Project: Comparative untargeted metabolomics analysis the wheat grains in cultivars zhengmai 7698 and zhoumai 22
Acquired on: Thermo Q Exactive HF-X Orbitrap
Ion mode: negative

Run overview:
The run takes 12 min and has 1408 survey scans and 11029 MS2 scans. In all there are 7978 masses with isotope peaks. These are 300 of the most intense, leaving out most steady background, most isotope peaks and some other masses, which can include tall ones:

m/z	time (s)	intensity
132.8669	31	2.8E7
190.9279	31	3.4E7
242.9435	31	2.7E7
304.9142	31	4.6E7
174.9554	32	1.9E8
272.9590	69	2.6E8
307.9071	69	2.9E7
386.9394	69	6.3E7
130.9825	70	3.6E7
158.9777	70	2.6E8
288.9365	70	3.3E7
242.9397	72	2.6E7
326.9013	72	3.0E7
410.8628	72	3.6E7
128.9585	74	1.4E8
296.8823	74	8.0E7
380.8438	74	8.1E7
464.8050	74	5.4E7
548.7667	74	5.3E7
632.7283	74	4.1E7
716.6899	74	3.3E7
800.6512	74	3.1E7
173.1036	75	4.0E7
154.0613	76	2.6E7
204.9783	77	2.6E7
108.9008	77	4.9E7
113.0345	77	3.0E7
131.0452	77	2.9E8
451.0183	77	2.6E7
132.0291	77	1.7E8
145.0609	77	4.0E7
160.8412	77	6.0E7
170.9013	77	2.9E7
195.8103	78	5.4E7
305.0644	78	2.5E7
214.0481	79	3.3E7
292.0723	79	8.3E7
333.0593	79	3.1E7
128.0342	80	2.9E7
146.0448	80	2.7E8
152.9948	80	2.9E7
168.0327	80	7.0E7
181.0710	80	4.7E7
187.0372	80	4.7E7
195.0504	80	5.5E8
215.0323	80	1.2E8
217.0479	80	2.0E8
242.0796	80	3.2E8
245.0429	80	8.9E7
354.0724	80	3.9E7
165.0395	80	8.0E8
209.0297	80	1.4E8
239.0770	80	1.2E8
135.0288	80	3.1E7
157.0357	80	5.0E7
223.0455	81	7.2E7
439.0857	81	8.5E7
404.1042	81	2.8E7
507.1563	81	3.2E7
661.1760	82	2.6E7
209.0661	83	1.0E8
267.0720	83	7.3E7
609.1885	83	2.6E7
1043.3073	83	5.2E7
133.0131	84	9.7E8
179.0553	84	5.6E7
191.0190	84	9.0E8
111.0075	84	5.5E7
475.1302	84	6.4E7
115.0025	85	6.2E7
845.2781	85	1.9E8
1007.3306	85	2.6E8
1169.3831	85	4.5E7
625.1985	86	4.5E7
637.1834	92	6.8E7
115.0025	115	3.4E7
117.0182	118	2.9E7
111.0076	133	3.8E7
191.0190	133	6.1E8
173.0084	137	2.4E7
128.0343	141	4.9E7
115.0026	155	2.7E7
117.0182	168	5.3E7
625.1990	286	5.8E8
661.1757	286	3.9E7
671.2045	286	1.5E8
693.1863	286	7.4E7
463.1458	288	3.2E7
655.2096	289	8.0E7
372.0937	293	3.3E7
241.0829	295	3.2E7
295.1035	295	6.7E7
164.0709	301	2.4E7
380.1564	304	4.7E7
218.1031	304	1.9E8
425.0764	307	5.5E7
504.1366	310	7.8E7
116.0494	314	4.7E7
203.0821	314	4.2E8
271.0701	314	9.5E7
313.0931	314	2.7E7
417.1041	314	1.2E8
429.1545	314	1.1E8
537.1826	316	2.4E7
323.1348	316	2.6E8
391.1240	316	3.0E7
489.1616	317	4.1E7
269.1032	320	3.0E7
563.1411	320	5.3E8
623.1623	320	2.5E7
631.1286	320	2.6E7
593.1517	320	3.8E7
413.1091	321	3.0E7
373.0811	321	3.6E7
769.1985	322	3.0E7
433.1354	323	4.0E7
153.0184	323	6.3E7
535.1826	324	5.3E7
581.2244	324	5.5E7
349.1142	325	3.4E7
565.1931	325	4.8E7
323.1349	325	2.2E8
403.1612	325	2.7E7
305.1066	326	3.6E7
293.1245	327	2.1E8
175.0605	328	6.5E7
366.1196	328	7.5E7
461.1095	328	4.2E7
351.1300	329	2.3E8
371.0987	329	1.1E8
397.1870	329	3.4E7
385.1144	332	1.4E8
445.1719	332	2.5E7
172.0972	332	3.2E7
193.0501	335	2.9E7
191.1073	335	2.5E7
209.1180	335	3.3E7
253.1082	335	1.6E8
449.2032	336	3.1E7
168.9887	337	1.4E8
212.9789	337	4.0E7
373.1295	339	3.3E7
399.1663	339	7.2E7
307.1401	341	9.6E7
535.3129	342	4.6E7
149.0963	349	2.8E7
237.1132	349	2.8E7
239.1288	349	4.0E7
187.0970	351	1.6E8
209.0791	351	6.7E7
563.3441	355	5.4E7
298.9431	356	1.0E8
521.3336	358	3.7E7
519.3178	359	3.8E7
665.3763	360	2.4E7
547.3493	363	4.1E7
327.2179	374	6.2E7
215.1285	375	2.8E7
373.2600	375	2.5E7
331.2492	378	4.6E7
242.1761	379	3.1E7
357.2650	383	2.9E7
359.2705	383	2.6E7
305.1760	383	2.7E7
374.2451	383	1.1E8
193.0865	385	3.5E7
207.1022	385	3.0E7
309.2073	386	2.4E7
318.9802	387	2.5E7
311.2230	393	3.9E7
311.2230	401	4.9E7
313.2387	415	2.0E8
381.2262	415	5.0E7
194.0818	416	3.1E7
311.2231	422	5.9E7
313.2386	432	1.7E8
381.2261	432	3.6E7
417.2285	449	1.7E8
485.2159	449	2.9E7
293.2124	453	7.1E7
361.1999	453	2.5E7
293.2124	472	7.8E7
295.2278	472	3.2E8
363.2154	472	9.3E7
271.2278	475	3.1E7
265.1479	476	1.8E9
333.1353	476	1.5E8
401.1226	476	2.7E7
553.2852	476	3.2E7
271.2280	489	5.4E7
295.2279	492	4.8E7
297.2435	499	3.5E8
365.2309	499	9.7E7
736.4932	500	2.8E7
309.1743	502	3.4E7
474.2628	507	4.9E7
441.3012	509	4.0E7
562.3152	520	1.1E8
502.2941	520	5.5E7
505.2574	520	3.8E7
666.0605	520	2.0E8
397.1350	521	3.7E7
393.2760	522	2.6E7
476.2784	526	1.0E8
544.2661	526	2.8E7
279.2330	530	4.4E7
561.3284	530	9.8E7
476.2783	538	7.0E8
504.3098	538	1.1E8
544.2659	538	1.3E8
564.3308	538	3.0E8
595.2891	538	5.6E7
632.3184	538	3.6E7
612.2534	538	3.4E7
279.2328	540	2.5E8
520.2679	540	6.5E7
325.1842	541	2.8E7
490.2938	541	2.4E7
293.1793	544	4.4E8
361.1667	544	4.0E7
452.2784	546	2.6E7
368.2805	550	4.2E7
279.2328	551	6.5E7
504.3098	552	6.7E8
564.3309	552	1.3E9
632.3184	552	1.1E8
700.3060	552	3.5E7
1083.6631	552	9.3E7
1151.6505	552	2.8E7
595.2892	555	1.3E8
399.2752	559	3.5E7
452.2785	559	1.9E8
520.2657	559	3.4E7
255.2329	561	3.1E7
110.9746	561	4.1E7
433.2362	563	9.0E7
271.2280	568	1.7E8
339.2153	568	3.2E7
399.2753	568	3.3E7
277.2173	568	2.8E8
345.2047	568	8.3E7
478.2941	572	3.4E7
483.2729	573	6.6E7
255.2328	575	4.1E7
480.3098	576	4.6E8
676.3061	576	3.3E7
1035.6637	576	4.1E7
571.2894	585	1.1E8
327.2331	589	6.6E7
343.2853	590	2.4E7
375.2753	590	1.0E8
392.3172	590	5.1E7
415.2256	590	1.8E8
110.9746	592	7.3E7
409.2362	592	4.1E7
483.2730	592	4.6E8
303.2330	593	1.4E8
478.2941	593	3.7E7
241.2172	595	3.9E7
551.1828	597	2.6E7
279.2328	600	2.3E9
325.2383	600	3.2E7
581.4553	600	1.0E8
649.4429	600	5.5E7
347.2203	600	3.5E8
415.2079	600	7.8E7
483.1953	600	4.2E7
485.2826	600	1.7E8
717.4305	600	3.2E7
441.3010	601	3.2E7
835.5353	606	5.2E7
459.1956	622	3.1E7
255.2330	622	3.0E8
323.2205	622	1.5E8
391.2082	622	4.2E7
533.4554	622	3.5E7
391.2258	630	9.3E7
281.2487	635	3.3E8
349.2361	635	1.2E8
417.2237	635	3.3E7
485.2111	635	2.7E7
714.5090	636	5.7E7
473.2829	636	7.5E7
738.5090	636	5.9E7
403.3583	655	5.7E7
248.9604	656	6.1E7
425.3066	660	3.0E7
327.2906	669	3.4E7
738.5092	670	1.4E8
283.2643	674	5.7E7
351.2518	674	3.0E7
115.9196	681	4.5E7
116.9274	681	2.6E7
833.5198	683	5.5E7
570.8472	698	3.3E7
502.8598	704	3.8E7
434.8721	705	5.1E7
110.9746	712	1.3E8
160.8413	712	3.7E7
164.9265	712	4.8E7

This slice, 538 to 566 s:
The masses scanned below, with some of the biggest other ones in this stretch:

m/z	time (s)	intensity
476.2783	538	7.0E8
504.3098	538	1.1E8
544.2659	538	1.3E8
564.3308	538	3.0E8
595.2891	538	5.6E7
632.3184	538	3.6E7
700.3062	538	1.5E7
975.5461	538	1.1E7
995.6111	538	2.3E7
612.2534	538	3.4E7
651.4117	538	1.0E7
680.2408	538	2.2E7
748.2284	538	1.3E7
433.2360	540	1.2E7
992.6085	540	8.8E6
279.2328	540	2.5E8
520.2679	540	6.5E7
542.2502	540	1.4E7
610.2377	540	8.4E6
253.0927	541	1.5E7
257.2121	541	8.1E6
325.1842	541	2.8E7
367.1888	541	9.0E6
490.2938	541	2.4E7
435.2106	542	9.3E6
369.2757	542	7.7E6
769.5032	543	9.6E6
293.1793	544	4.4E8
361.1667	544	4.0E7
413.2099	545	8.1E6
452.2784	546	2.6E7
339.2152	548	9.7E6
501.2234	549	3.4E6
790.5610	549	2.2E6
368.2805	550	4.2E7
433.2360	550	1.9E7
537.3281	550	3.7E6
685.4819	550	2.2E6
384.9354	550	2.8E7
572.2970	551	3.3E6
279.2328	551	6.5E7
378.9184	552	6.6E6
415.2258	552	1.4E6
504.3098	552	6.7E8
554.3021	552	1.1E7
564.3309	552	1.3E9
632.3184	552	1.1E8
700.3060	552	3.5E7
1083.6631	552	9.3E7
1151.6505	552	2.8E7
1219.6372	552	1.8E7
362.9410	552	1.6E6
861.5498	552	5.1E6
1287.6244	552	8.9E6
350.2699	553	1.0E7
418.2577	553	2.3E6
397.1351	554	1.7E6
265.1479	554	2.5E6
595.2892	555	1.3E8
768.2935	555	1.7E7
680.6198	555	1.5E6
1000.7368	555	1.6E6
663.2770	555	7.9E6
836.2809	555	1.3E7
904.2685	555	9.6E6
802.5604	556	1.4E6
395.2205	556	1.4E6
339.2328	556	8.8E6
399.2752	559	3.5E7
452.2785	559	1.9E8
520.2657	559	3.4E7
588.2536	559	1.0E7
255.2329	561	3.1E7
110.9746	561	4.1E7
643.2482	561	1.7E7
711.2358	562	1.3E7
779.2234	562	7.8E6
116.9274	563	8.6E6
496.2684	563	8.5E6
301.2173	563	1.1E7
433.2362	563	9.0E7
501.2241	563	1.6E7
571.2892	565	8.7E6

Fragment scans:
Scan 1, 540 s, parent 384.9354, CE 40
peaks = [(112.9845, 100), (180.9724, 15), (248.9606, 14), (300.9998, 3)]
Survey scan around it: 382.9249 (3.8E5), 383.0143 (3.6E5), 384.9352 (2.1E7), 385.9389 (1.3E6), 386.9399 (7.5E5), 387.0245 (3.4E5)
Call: Reads as salt cluster ion (C6O6F9Na2-). Confidence 0.96.

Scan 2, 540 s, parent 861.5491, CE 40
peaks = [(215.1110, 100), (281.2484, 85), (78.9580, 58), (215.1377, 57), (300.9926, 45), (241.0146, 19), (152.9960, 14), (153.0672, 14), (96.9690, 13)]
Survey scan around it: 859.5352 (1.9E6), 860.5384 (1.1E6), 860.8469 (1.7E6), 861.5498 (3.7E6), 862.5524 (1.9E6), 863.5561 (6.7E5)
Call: Best ion formula, uncertain: C45H82O13P-.

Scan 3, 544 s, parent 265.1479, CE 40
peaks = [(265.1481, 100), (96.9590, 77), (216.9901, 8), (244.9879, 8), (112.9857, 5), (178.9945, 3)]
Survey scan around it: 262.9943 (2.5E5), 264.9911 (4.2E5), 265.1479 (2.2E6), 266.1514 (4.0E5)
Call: Tentative formulas, best first: C12H25O4S-, score 0.38.

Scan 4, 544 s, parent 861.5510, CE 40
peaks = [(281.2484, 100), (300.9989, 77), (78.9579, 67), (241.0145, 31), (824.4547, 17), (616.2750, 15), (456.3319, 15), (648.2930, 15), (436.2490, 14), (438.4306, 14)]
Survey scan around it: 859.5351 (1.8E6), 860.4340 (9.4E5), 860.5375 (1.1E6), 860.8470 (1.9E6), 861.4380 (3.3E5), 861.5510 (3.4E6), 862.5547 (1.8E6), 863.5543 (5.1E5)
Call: Best ion formula, uncertain: C45H82O13P-. A better scan would help confirm this.

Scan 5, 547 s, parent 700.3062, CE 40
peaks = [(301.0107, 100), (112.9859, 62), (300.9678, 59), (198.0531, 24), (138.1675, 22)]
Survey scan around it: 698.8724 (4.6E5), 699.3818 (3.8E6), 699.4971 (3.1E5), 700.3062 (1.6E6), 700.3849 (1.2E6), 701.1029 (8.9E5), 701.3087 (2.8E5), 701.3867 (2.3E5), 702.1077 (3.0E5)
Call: Formula C38H42F3N7OS ([M-H]-), rings plus double bonds: 20. No structure assigned.
Peak formulas, by exact mass: m/z 112.9859 C5H2FS-

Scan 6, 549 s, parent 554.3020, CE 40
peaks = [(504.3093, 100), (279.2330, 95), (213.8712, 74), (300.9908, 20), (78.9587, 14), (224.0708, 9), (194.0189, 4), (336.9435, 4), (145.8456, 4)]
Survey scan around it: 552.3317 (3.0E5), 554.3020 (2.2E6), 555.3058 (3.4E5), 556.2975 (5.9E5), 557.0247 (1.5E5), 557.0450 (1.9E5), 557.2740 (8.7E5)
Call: Best ion formula, uncertain: C26H50ClNO7P-. A better scan would help confirm this.

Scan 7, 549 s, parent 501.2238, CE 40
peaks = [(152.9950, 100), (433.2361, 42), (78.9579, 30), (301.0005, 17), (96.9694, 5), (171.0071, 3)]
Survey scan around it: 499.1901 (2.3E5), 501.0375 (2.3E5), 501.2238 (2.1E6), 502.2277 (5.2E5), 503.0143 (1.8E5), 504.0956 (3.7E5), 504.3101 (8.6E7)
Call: Probably LPA 18:2, C21H39O7P, as [M-H+HCOONa]-. Another ion of the same compound would help confirm this. Confidence 0.78.
Peak formulas, by exact mass: m/z 78.9579 O3P-; m/z 96.9694 H2O4P-

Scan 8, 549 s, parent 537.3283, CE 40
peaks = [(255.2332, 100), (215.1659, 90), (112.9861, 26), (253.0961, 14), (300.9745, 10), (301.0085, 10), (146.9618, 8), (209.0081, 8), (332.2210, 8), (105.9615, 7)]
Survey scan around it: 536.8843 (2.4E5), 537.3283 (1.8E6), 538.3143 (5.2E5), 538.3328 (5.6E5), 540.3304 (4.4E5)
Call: Best ion formula, uncertain: C26H49O11-.

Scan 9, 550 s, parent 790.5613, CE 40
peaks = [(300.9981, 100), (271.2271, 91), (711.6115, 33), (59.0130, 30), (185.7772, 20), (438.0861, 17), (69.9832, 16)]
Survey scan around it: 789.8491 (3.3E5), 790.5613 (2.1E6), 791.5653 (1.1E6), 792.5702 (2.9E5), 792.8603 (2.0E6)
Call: Best ion formula, uncertain: C42H81NO10P-.

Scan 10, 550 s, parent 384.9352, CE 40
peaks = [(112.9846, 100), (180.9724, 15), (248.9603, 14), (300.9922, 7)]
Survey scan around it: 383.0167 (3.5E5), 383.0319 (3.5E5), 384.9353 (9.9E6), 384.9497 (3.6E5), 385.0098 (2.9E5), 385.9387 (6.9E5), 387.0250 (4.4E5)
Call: Reads as salt cluster ion (C6O6F9Na2-). Confidence 0.96.

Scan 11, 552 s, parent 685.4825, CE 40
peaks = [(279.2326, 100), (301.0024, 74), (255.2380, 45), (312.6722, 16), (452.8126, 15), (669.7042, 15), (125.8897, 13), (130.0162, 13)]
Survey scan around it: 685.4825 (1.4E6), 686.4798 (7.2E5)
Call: Best ion formula, uncertain: C38H70O8P-. Much of the strong signal is not assigned to this ion.

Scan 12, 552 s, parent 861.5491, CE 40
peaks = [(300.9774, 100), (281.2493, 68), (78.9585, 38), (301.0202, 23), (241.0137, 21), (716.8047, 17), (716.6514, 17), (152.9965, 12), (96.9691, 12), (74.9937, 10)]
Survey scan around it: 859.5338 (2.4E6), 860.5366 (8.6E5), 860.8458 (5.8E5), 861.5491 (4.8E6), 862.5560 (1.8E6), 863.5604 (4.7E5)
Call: Best ion formula, uncertain: C45H82O13P-.

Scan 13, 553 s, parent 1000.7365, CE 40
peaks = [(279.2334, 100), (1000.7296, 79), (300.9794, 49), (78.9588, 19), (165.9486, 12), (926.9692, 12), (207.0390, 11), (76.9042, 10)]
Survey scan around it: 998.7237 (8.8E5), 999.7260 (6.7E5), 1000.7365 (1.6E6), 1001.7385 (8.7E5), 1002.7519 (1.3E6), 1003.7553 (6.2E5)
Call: Ion C59H103NO9P-, likely [M-H]- of C59H104NO9P; structure open.

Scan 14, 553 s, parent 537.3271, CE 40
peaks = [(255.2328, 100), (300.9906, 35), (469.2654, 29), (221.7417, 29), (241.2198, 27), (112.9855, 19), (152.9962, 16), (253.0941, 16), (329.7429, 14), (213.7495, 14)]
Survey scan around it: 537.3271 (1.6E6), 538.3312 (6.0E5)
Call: Best ion formula, uncertain: C26H49O11-. A better scan would help confirm this. Much of the strong signal is not assigned to this ion.

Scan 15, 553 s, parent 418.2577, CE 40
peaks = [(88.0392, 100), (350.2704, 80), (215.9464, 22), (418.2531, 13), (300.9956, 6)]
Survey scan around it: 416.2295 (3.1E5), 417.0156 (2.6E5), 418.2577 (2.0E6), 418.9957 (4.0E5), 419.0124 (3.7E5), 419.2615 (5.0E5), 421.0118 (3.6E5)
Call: Best ion formula, uncertain: C22H37NNaO5-. Another ion of the same compound would help confirm this.

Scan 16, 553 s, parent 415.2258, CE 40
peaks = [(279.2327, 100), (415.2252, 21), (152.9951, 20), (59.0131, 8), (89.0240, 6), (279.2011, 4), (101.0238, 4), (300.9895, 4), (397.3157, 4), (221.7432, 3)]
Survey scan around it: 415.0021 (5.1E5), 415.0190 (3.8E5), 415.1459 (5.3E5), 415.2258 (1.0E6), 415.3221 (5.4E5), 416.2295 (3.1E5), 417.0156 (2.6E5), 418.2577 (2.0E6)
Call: Best ion formula, uncertain: C21H36O6P-. Another ion of the same compound would help confirm this. The spectrum may be mixed.

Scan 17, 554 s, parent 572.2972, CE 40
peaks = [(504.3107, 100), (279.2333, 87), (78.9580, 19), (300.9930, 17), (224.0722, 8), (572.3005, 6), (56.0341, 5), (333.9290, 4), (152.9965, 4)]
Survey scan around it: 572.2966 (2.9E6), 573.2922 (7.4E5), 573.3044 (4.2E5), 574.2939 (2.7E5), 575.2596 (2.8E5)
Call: Best ion formula, uncertain: C26H48NNaO9P-. Another ion of the same compound would help confirm this.

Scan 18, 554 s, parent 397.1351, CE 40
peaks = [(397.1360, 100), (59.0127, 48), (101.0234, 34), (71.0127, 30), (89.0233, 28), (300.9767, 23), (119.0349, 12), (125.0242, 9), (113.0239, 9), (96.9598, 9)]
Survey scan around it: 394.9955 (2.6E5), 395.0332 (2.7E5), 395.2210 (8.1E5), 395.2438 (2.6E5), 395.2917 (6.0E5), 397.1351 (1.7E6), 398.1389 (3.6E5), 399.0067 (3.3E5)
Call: Unassigned.

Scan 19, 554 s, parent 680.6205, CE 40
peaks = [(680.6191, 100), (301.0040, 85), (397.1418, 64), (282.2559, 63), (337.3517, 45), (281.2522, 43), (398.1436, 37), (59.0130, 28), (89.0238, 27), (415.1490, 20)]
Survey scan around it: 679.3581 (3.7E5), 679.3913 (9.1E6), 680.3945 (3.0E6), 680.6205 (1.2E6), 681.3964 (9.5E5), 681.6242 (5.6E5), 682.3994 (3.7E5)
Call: Best ion formula, uncertain: C42H82NO5-. The spectrum may be mixed.

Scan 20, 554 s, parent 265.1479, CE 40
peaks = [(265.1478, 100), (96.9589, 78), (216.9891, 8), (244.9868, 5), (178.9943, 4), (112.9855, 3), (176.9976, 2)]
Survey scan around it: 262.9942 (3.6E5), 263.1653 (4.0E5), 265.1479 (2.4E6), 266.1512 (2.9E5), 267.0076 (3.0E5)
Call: Tentative formulas, best first: C12H25O4S-, score 0.34.

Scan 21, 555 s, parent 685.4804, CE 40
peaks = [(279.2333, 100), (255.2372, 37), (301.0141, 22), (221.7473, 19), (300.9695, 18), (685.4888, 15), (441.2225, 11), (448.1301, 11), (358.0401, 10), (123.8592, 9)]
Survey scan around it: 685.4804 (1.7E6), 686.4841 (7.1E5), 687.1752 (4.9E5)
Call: Best ion formula, uncertain: C38H70O8P-.

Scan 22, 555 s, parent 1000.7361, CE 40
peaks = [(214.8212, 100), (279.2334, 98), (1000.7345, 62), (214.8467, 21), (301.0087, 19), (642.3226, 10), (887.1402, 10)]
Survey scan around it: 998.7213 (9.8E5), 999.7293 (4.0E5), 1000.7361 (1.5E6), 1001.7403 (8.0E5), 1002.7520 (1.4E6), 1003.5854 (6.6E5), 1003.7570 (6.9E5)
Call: Best ion formula, uncertain: C59H103NO9P-. A better scan would help confirm this.

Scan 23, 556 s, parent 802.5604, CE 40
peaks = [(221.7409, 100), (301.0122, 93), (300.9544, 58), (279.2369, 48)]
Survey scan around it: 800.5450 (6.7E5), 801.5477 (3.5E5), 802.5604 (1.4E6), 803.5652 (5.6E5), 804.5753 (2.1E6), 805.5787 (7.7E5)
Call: Ion formula C43H81NO10P-; adduct and structure open.

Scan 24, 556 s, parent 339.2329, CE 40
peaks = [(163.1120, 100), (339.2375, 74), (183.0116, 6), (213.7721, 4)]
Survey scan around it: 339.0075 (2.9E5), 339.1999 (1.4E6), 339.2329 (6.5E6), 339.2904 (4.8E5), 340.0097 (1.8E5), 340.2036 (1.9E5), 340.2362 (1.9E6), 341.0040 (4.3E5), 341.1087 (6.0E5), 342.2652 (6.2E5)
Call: Tentative formulas, best first: C23H31O2-, score 0.91. The first would be C23H32O2 as [M-H]-.

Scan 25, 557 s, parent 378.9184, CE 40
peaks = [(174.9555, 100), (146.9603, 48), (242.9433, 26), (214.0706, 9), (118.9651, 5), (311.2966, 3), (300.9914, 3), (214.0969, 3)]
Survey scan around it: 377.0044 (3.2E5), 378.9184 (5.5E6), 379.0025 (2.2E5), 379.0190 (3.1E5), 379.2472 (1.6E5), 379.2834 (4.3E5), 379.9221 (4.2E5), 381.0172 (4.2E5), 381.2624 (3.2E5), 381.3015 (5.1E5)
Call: Reads as inorganic or metal-containing ion. Confidence 0.80.

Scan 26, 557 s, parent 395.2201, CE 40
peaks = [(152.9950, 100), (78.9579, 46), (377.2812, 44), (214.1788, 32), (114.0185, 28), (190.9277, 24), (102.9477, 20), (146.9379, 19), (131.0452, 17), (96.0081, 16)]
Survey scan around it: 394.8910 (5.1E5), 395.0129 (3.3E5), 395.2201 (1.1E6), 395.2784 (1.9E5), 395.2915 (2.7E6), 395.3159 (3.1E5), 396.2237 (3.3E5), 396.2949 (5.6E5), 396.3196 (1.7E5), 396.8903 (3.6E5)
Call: Probably LPA 15:0, C18H37O7P, as [M-H]-. The spectrum may be mixed.

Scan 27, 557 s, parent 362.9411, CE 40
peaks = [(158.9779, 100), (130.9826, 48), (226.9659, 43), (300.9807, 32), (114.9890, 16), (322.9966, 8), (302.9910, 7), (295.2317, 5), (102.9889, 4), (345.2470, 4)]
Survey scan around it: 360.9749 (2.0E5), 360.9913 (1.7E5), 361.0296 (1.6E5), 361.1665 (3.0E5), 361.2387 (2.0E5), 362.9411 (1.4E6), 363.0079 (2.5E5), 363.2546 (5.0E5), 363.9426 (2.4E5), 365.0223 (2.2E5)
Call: Reads as inorganic or metal-containing ion. Confidence 0.80.

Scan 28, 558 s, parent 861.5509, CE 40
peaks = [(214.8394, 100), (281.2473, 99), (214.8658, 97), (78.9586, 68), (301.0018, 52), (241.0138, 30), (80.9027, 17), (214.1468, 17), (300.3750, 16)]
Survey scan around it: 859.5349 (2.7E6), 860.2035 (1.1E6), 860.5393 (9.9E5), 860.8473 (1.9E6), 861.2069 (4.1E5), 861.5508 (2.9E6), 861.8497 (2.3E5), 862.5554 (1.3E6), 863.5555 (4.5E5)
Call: Best ion formula, uncertain: C45H82O13P-.

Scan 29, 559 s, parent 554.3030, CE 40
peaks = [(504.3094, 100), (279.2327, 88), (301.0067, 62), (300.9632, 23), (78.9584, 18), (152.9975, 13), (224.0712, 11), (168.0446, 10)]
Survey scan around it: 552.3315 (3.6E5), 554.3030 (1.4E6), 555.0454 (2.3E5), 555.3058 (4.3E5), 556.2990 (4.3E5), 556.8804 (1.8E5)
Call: Best ion formula, uncertain: C26H50ClNO7P-.

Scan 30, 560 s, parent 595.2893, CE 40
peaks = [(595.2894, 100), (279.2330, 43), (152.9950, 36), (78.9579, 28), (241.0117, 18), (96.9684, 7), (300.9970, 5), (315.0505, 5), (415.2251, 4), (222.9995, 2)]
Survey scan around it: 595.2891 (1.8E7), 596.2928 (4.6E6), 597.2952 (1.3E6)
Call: Lipid LPI 18:2 (C27H49O12P, [M-H]-), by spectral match.
Peak formulas, by exact mass: m/z 78.9579 O3P-; m/z 96.9684 H2O4P-; m/z 152.9950 C3H6O5P-; m/z 222.9995 C6H8O7P-; m/z 595.2894 C27H48O12P- precursor

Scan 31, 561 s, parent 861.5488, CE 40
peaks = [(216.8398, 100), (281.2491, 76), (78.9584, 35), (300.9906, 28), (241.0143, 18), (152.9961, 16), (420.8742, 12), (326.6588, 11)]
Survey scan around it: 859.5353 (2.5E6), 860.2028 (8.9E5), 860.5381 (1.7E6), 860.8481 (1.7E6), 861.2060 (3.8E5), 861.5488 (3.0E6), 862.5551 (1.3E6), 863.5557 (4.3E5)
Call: Best ion formula, uncertain: C45H82O13P-.

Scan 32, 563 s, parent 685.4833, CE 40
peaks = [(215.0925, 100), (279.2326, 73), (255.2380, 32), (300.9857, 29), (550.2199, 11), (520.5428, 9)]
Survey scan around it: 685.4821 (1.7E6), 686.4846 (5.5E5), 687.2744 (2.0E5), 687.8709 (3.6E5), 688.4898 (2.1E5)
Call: Best ion formula, uncertain: C38H70O8P-. A better scan would help confirm this.

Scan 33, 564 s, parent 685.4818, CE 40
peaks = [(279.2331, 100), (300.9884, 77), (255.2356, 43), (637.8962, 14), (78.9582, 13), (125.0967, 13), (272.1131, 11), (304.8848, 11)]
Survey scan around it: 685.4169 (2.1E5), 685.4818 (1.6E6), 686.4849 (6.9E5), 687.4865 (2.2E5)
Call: Ion formula C38H70O8P-; adduct and structure open.

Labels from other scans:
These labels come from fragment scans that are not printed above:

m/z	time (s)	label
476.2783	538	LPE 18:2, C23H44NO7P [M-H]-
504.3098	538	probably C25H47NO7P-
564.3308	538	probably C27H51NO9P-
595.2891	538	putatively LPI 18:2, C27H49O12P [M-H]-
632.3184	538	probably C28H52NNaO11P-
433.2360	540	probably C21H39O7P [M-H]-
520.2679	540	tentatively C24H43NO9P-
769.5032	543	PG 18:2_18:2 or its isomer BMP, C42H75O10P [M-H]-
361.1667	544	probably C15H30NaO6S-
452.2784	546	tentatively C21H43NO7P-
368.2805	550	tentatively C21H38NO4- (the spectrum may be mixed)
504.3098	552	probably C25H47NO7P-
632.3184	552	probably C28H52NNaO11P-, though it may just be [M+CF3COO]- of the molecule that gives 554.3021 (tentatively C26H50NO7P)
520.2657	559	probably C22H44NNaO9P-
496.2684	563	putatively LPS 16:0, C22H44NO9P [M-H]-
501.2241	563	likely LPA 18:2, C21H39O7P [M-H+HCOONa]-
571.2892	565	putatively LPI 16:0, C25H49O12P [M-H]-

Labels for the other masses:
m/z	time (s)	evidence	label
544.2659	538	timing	probably [M-H+HCOONa]- of the molecule that gives 476.2783 (LPE 18:2)
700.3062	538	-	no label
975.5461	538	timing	probably [2M+Na-2H]- of the molecule that gives 476.2783 (LPE 18:2)
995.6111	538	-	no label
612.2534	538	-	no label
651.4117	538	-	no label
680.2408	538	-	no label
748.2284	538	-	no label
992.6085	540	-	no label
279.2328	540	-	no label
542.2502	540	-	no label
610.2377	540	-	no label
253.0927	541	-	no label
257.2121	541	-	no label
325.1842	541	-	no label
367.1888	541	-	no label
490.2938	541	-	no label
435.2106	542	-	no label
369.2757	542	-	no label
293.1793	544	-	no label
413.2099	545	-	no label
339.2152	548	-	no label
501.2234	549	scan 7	likely LPA 18:2, C21H39O7P [M-H+HCOONa]-
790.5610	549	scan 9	tentatively C42H81NO10P-
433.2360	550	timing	probably [M-H]- of the molecule that gives 501.2234 (likely LPA 18:2)
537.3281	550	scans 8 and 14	tentatively C26H49O11-
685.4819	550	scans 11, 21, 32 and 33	tentatively C38H70O8P- (the spectrum may be mixed)
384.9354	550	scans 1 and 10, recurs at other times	probably a salt cluster ion (perhaps background, or a peak's tail)
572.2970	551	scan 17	tentatively C26H48NNaO9P-
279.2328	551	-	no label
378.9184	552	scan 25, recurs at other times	probably an inorganic or metal-containing ion (perhaps background, or a peak's tail)
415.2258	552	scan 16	tentatively C21H36O6P- (the spectrum may be mixed)
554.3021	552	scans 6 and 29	tentatively C26H50ClNO7P-, which with 564.3309 fits [M+Cl]- of C26H50NO7P
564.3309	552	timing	probably [M+HCOO]- of the molecule that gives 554.3021 (tentatively C26H50NO7P)
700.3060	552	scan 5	probably C38H42F3N7OS [M-H]-
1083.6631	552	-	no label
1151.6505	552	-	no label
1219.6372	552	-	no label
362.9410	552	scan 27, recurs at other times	probably an inorganic or metal-containing ion (perhaps background, or a peak's tail)
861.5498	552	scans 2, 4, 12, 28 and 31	tentatively C45H82O13P-
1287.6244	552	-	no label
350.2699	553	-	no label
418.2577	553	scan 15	tentatively C22H37NNaO5-
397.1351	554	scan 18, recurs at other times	no label (perhaps background, or a peak's tail)
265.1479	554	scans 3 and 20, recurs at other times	no label (perhaps background, or a peak's tail)
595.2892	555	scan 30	putatively LPI 18:2, C27H49O12P [M-H]-
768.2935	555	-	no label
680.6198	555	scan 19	tentatively C42H82NO5- (the spectrum may be mixed)
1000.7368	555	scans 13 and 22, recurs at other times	probably C59H104NO9P [M-H]- (perhaps background, or a peak's tail)
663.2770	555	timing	probably [M-H+HCOONa]- of the molecule that gives 595.2892 (putatively LPI 18:2)
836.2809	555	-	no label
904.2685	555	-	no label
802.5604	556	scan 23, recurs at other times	probably C43H81NO10P- (perhaps background, or a peak's tail)
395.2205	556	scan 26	likely LPA 15:0, C18H37O7P [M-H]- (the spectrum may be mixed)
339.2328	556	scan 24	no label
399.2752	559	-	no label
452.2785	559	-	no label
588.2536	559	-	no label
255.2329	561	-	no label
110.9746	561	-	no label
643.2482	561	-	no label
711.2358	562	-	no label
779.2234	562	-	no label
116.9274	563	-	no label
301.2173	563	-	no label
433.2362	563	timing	probably [M-H]- of the molecule that gives 501.2241 (likely LPA 18:2)

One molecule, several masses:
- At 538 s, 3 masses probably come from one molecule, LPE 18:2 (C23H44NO7P): 476.2783 [M-H]-, 544.2659 [M-H+HCOONa]- and 975.5461 [2M+Na-2H]-.
- At 549 s, 2 masses probably come from one molecule, likely LPA 18:2 (C21H39O7P): 501.2234 [M-H+HCOONa]- and 433.2360 [M-H]-.
- At 552 s, 2 masses probably come from one molecule, C26H50NO7P: 554.3021 [M+Cl]- and 564.3309 [M+HCOO]-.
- At 555 s, 2 masses probably come from one molecule, putatively LPI 18:2 (C27H49O12P): 595.2892 [M-H]- and 663.2770 [M-H+HCOONa]-.
- At 563 s, 2 masses probably come from one molecule, likely LPA 18:2 (C21H39O7P): 501.2241 [M-H+HCOONa]- and 433.2362 [M-H]-.